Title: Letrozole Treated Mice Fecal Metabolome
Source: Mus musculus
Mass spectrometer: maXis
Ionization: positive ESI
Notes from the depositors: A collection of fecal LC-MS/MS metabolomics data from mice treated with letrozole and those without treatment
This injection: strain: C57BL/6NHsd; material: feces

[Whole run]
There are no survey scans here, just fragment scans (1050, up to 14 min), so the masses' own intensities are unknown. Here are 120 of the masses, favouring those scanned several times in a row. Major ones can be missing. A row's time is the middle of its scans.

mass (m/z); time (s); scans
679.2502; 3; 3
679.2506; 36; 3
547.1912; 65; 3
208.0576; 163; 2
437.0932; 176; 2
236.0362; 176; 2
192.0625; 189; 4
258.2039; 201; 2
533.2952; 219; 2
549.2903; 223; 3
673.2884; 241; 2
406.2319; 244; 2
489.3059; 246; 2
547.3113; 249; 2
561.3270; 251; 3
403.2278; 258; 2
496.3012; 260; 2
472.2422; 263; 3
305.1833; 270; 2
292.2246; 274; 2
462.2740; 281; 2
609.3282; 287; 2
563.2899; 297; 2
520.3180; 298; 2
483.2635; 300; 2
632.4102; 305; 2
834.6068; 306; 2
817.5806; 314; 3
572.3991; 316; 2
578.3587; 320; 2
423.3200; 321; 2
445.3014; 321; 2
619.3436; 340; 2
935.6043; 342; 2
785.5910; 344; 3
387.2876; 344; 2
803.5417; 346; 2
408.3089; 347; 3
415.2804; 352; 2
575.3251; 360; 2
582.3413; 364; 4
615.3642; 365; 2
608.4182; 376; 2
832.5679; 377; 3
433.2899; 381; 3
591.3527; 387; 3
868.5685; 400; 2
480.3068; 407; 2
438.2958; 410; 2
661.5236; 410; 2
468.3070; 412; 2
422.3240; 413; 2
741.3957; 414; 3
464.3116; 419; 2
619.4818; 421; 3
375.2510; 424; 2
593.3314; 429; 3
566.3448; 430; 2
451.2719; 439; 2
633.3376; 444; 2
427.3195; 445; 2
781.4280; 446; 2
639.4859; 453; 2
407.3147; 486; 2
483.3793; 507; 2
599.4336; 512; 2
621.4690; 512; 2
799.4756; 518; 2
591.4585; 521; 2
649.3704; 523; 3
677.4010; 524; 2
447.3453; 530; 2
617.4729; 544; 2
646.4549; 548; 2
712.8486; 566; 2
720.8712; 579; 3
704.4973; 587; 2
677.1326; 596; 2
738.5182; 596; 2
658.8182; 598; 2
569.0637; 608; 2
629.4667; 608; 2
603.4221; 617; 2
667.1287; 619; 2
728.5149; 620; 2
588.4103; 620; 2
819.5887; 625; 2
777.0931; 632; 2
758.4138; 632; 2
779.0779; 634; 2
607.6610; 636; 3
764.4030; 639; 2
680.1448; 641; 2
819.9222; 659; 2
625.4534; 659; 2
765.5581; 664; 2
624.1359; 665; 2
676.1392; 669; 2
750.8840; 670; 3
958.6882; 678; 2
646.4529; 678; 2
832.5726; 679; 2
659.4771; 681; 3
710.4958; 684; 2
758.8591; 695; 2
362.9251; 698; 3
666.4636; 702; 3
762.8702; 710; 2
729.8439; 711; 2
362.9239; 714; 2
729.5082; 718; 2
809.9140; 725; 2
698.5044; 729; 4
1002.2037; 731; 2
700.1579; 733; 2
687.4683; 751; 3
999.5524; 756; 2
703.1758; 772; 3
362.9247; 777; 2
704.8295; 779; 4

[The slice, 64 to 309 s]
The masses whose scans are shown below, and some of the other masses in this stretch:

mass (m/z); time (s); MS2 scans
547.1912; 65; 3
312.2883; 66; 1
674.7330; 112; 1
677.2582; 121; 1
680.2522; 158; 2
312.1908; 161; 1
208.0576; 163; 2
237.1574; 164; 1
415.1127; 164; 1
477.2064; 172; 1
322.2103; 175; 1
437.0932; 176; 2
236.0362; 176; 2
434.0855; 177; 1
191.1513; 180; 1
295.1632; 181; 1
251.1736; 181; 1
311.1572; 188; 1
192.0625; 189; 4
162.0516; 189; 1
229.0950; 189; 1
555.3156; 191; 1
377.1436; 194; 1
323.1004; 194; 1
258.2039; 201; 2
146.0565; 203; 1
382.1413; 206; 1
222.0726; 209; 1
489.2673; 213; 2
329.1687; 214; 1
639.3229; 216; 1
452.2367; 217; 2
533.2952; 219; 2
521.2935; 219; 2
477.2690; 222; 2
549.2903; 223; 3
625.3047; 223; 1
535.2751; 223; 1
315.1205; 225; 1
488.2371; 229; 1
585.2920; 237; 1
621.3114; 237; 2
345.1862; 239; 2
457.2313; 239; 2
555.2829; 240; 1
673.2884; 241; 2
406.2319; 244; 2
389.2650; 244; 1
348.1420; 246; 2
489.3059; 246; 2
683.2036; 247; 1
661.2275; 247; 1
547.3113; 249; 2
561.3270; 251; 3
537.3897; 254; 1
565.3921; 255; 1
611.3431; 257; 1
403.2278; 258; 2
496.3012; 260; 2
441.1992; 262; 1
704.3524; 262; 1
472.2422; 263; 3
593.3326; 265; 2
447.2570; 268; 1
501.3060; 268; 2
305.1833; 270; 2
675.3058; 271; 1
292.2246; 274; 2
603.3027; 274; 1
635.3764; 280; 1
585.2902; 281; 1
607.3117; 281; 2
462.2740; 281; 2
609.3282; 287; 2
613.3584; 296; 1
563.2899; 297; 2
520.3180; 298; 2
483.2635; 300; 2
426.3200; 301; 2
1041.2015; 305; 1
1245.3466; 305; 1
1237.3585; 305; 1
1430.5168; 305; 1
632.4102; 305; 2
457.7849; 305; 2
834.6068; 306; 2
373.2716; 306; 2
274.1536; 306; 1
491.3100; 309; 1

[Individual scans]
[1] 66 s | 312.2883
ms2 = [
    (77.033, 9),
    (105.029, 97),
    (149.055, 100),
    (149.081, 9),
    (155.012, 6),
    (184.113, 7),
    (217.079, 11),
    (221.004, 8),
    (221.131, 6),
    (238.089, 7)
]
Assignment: Ion formula probably C19H38NO2+. Some main peaks are unassigned, so the spectrum may be mixed.

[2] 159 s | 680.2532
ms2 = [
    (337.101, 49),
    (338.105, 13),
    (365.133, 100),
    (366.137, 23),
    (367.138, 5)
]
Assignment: Tentative formulas, best first: C32H42NO15+ 0.32. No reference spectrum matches.

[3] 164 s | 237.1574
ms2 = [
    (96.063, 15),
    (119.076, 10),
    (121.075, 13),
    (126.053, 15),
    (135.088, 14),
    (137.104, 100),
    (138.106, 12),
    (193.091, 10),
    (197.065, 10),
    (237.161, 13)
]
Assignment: Formula: undetermined. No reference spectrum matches.

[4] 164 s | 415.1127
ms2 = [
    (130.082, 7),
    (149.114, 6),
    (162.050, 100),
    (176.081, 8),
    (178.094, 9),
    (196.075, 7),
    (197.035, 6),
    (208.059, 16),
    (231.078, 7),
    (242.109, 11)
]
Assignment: Ion formula C20H19N2O8+; adduct and structure open. A better scan would help confirm this.
Fragment ions:
  231.078 = C17H11O+ (C3H8N2O7 lost)
  208.059 = C10H10NO4+
  196.075 = C13H10NO+
Ranked candidates for C10H9NO4 [2M+H]+:
  2-(6-hydroxy-2-oxo-1,3-dihydroindol-3-yl)acetic acid, O=C(O)CC1C(=O)Nc2cc(O)ccc21 (24%)
  2-(5-hydroxy-2-oxo-1,3-dihydroindol-3-yl)acetic acid, O=C(O)CC1C(=O)Nc2ccc(O)cc21 (in silico) (6%)
  2-(7-hydroxy-2-oxo-1,3-dihydroindol-3-yl)acetic acid, O=C(O)CC1C(=O)Nc2c(O)cccc21 (3%)
  8-hydroxy-2-oxo-3,4-dihydro-1H-quinoline-4-carboxylic acid, O=C1CC(C(=O)O)c2cccc(O)c2N1 (3%)
  something else (64%)

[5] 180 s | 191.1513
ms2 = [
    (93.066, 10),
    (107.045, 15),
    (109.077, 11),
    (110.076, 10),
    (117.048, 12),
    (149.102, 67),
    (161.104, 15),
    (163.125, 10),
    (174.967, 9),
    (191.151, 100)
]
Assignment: Neutral losses: C3H6 to 149.102. Formula: undetermined. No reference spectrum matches.

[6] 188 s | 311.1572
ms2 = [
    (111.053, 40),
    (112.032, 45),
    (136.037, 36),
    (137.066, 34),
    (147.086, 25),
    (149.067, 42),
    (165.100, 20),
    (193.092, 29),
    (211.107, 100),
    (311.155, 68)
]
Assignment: Neutral losses: C6H10O4 to 165.100. Formula: undetermined. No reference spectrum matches.

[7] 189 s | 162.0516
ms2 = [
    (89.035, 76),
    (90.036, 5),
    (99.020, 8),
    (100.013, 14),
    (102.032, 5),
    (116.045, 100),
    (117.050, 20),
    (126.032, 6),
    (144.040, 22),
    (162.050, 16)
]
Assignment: Neutral losses: H2O to 144.040, CH2O2 to 116.045. Tentative formulas, best first: C4H8N3O4+ 0.17. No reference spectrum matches.

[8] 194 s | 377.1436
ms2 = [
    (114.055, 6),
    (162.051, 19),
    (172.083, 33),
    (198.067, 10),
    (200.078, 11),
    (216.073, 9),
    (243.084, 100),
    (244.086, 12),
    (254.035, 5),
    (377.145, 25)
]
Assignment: [M+H]+ of C17H20N4O6, probably Riboflavin, Cc1cc2nc3c(=O)[nH]c(=O)nc-3n(CC(O)C(O)C(O)CO)c2cc1C. Likely class: Pteridines and derivatives.
Fragment ions:
  377.145 = precursor
  216.073 = C11H10N3O2+ (C6H11NO4 lost)
  200.078 = C8H12N2O4+•
  114.055 = C5H8NO2+
Ranked candidates for C17H20N4O6 [M+H]+:
  Riboflavin, Cc1cc2nc3c(=O)[nH]c(=O)nc-3n(CC(O)C(O)C(O)CO)c2cc1C (80%)
  Cc1cc2nc(-c3nnco3)c(=O)n(CC(O)C(O)C(O)CO)c2cc1C (5%)
  Cc1cc2nc3[nH]c(=O)n(CC(O)C(O)C(O)CO)c(=O)c3nc2cc1C (4%)
  something else (11%)

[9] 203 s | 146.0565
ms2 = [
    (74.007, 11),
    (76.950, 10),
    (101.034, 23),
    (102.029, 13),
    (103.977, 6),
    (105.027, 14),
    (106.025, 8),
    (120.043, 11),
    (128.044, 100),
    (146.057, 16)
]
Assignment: Neutral losses: H2O to 128.044, CH3NO to 101.034. Formula: undetermined. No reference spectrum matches.

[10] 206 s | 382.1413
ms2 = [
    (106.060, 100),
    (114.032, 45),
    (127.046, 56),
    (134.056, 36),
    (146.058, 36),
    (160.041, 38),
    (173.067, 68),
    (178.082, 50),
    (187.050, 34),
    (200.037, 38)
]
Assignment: Ion formula probably C17H24N3O5S+.
Fragment ions:
  200.037 = C8H10NO3S+ (C9H14N2O2 lost)
  160.041 = C6H10NO2S+
  146.058 = C9H8NO+

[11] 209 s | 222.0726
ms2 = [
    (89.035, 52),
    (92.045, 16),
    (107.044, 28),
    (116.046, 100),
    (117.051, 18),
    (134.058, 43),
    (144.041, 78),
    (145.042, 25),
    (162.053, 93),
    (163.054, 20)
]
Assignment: Ion formula probably C9H13NNaO4+. A better scan would help confirm this.
Fragment ions:
  162.053 = C9H8NO2+
  144.041 = C7H7NNaO+ (C2H6O3 lost)
  134.058 = C8H8NO+
  116.046 = C6H7NNa+ (C3H6O4 lost)

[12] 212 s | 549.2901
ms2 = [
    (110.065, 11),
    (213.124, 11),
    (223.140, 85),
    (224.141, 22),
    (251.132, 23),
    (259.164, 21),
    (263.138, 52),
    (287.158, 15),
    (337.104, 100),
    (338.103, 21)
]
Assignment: C27H41N4O8+; most likely C27H40N4O8 as [M+H]+. No structure assigned. A better scan would help confirm this.
Fragment ions:
  287.158 = C13H23N2O5+
  263.138 = C17H17N3+•
  259.164 = C12H23N2O4+
  251.132 = C8H19N4O5+
  223.140 = C12H19N2O2+
  213.124 = C15H17O+

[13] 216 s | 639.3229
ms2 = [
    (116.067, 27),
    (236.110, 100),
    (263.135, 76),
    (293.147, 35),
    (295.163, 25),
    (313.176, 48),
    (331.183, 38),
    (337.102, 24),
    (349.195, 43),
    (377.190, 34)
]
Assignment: C30H47N4O11+; most likely C30H46N4O11 as [M+H]+. No structure assigned.
Fragment ions:
  337.102 = C20H17O5+
  331.183 = C15H27N2O6+
  313.176 = C20H25O3+
  295.163 = C15H23N2O4+
  293.147 = C15H21N2O4+
  263.135 = C14H19N2O3+
  236.110 = C9H18NO6+
Ranked candidates for C30H46N4O11 [M+H]+:
  CC(C)CC(NC(=O)C(NCC(=O)C(O)C(O)C(O)CO)C(C)O)C(=O)NC(Cc1ccccc1)C(=O)N1CCCC1C(=O)O (in silico) (9%)
  CCC(C)C(NC(=O)C(NCC(=O)C(O)C(O)C(O)CO)C(C)O)C(=O)NC(Cc1ccccc1)C(=O)N1CCCC1C(=O)O (in silico) (9%)
  something else (82%)

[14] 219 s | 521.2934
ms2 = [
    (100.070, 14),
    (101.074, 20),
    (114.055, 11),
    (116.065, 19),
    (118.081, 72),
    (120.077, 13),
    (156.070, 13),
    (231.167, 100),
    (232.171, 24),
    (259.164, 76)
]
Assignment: C26H41N4O7+; most likely C26H40N4O7 as [M+H]+. No structure assigned. Likely class: Carboxylic acids and derivatives. A better scan would help confirm this.
Fragment ions:
  259.164 = C12H23N2O4+
  231.167 = C11H23N2O3+

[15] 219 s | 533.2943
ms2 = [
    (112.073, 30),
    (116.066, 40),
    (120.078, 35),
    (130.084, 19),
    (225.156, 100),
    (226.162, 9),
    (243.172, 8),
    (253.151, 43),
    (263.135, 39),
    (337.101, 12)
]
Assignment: C27H41N4O7+; most likely C27H40N4O7 as [M+H]+. No structure assigned.
Fragment ions:
  337.101 = C15H17N2O7+ (C12H24N2 lost)
  263.135 = C14H19N2O3+
  253.151 = C13H21N2O3+
  243.172 = C17H23O+
  225.156 = C12H21N2O2+
  130.084 = C6H12NO2+

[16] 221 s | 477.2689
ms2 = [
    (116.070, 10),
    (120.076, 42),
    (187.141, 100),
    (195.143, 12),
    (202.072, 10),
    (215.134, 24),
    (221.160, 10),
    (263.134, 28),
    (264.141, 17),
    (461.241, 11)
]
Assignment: Ion formula probably C24H37N4O6+.
Fragment ions:
  264.141 = C11H22NO6+
  195.143 = C6H19N4O3+
  187.141 = C9H19N2O2+
  120.076 = C3H10N3O2+
  116.070 = C5H10NO2+

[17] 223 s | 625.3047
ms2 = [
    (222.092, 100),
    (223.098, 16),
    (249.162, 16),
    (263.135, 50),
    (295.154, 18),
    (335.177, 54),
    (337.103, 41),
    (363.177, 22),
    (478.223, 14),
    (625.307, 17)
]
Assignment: Formula: undetermined. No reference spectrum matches.

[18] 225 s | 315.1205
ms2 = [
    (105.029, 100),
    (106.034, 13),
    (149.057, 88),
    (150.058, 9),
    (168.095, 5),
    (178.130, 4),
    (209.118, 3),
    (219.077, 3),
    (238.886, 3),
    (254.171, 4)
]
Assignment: Ion formula C18H19O5+; adduct and structure open. Some main peaks are unassigned, so the spectrum may be mixed.

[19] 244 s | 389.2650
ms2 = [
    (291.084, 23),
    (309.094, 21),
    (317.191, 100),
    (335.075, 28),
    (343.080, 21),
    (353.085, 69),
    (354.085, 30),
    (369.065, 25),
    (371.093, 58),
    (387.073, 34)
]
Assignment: Formula: undetermined. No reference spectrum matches.

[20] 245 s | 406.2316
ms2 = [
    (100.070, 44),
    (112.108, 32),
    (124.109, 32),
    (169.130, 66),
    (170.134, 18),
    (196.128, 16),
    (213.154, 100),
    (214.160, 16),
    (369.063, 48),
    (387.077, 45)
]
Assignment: Ion formula probably C21H32N3O5+. A better scan would help confirm this. Some main peaks are unassigned, so the spectrum may be mixed.

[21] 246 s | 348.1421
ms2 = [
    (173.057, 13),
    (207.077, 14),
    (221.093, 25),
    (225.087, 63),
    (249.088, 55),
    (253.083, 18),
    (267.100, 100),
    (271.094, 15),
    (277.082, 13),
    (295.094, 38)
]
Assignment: C18H22NO6+; most likely C18H18O6 as [M+NH4]+. No structure assigned.
Fragment ions:
  295.094 = C18H15O4+ (2 H2O + NH3 lost)
  277.082 = C18H13O3+
  271.094 = C16H15O4+ (C2H7NO2 lost)
  267.100 = C17H15O3+
  253.083 = C16H13O3+
  249.088 = C17H13O2+
  225.087 = C15H13O2+ (C3H9NO4 lost)
  221.093 = C16H13O+
  207.077 = C15H11O+
  173.057 = C11H9O2+ (C7H13NO4 lost)

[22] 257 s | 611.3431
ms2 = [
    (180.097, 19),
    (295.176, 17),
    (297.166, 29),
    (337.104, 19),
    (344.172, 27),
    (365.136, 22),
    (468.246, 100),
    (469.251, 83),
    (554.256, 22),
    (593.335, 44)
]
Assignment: Formula: undetermined. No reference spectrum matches.

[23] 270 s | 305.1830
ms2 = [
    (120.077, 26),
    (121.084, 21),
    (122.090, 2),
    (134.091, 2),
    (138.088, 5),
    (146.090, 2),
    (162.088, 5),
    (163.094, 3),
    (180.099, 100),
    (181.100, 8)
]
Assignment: Fragments with one fitting formula: 121.084 C5H13O3+. Tentative formulas, best first: C17H25N2O3+ 0.10. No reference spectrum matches.

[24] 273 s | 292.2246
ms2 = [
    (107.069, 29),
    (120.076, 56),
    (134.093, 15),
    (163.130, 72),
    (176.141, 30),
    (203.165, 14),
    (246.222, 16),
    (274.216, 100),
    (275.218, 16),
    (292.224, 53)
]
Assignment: Ion formula probably C18H30NO2+.

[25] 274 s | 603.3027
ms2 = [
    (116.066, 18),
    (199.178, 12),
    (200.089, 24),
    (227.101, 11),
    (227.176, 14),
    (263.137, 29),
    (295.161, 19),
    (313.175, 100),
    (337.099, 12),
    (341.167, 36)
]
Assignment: Tentative formulas, best first: C35H43N2O7+ 0.22. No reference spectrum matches.

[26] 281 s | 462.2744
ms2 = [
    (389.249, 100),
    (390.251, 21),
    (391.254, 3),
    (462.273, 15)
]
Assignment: Ion formula probably C21H42NaO9+. What was isolated is the M+1 isotope of that ion.

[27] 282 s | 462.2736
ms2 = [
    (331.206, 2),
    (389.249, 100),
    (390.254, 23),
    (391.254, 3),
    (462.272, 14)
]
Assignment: Ion formula probably C21H42NaO9+. What was isolated is the M+1 isotope of that ion.

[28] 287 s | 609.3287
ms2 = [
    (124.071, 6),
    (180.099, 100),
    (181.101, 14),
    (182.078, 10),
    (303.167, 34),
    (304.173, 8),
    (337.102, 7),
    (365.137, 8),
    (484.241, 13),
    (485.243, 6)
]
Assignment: C33H45N4O7+; most likely C33H44N4O7 as [M+H]+. No structure assigned. Likely class: Tetrapyrroles and derivatives.
Fragment ions:
  303.167 = C17H23N2O3+
  180.099 = C8H12N4O+•

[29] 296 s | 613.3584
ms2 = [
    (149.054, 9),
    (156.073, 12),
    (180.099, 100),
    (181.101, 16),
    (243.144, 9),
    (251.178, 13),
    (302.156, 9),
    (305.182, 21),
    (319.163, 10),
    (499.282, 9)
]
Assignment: Ion formula probably C33H49N4O7+.
Fragment ions:
  319.163 = C17H23N2O4+
  305.182 = C17H25N2O3+
  302.156 = C14H24NO6+
  251.178 = C19H23+
  149.054 = C4H9N2O4+

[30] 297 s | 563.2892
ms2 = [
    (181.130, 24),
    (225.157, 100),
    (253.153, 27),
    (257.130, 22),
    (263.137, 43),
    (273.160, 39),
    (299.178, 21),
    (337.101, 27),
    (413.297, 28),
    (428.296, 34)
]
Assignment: Formula: undetermined. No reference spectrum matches.

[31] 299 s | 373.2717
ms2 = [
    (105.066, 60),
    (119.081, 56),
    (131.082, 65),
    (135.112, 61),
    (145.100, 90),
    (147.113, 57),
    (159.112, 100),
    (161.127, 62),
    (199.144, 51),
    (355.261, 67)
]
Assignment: Ion formula C24H37O3+; adduct and structure open. Some main peaks are unassigned, so the spectrum may be mixed.

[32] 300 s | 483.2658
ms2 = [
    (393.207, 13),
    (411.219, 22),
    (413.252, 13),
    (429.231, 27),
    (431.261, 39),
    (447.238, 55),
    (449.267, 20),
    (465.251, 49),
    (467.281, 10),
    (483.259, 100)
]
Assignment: Neutral losses: H2O to 465.251, 3 H2O to 429.231. Formula: undetermined. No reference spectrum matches.

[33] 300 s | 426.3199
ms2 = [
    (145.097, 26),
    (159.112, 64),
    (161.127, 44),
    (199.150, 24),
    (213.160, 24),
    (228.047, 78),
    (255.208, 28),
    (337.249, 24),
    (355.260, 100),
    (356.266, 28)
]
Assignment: Ion formula C24H44NO5+; adduct and structure open. Some main peaks are unassigned, so the spectrum may be mixed.

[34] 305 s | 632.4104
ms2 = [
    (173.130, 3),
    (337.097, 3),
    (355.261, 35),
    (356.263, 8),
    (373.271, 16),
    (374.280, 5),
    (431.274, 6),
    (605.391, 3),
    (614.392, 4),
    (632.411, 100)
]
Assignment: Neutral losses: H2O to 614.392. Formula: undetermined. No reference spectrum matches.

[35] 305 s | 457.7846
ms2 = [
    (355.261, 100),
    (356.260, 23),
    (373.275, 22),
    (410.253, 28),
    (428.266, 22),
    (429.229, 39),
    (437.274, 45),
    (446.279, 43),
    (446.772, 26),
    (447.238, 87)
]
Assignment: Formula: undetermined. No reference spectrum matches.

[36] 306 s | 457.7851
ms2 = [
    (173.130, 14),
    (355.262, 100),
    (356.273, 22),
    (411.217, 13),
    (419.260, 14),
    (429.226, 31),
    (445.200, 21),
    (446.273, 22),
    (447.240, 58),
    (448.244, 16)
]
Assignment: Formula: undetermined. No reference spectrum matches.

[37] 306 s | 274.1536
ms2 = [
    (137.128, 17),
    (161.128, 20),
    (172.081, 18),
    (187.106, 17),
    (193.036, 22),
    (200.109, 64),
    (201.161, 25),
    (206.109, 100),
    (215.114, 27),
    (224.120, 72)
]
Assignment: Formula: undetermined. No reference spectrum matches.

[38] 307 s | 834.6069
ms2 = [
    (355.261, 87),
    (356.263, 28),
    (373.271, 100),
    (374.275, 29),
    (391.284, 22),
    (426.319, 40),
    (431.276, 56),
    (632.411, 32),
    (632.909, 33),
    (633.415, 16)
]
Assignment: Ion formula C48H84NO10+; adduct and structure open. Likely class: Steroids and steroid derivatives.
Fragment ions:
  633.415 = C36H59NO8+•
  632.411 = C36H58NO8+
  431.276 = C26H39O5+
  426.319 = C24H44NO5+
  391.284 = C27H37NO+•
  373.271 = C24H37O3+
  355.261 = C24H35O2+

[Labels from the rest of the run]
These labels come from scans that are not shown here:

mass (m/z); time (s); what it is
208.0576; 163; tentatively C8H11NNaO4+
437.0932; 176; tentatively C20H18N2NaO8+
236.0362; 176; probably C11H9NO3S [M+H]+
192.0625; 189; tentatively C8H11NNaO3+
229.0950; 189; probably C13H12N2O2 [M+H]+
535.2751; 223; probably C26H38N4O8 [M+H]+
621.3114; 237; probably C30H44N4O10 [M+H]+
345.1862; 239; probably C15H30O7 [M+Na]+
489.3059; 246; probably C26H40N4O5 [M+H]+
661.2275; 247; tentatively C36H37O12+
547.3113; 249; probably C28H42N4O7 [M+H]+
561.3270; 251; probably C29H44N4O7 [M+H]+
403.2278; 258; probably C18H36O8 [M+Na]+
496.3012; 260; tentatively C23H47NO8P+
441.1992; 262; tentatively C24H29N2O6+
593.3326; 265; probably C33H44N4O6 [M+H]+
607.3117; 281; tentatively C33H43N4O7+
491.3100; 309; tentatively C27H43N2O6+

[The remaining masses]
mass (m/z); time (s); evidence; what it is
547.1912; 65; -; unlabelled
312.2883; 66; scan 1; tentatively C19H38NO2+ (the spectrum may be mixed)
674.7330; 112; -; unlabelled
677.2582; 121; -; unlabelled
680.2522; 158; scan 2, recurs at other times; unlabelled (perhaps background, or a peak's tail)
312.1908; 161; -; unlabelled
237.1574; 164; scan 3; unlabelled
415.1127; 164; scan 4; probably C20H19N2O8+
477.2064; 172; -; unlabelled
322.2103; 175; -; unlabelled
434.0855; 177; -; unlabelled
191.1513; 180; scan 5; unlabelled
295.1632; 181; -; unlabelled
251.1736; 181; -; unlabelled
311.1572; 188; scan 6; unlabelled
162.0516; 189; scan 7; unlabelled
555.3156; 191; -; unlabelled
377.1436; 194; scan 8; likely Riboflavin, C17H20N4O6 [M+H]+
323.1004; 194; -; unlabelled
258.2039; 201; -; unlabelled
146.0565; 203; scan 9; unlabelled
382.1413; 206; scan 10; tentatively C17H24N3O5S+
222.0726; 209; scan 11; tentatively C9H13NNaO4+
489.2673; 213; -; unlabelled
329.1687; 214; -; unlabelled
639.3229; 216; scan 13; probably C30H46N4O11 [M+H]+
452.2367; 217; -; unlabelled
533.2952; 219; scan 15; probably C27H40N4O7 [M+H]+
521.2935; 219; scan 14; probably C26H40N4O7 [M+H]+
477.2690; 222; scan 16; tentatively C24H37N4O6+
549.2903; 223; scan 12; probably C27H40N4O8 [M+H]+
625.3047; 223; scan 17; unlabelled
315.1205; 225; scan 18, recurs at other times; probably C18H19O5+ (the spectrum may be mixed) (perhaps background, or a peak's tail)
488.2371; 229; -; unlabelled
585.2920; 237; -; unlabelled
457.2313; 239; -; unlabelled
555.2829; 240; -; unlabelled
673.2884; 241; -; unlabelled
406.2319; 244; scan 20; tentatively C21H32N3O5+ (the spectrum may be mixed)
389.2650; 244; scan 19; unlabelled
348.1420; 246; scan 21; probably C18H18O6 [M+NH4]+
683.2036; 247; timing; probably [2M+Na]+ of the molecule that gives 348.1420 (C18H18O6)
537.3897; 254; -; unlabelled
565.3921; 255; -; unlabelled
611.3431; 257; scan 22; unlabelled
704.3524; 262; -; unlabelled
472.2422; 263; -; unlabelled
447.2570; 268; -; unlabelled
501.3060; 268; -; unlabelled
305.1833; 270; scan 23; unlabelled
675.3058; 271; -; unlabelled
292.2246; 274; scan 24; tentatively C18H30NO2+
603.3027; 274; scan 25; unlabelled
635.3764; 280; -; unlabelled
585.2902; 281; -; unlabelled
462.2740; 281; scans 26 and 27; perhaps an isotope peak of C21H42NaO9+
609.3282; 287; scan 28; probably C33H44N4O7 [M+H]+
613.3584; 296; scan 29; tentatively C33H49N4O7+
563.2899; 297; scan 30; unlabelled
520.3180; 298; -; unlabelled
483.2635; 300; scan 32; unlabelled
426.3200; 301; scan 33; probably C24H44NO5+ (the spectrum may be mixed)
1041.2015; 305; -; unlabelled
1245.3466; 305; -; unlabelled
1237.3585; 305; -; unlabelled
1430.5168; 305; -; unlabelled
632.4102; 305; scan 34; unlabelled
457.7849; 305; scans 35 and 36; unlabelled
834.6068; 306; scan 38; C48H84NO10+
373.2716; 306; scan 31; probably C24H37O3+ (the spectrum may be mixed)
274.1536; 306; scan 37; unlabelled

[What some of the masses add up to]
- At 246 s, 2 masses probably come from one molecule, C18H18O6: 348.1420 [M+NH4]+ and 683.2036 [2M+Na]+.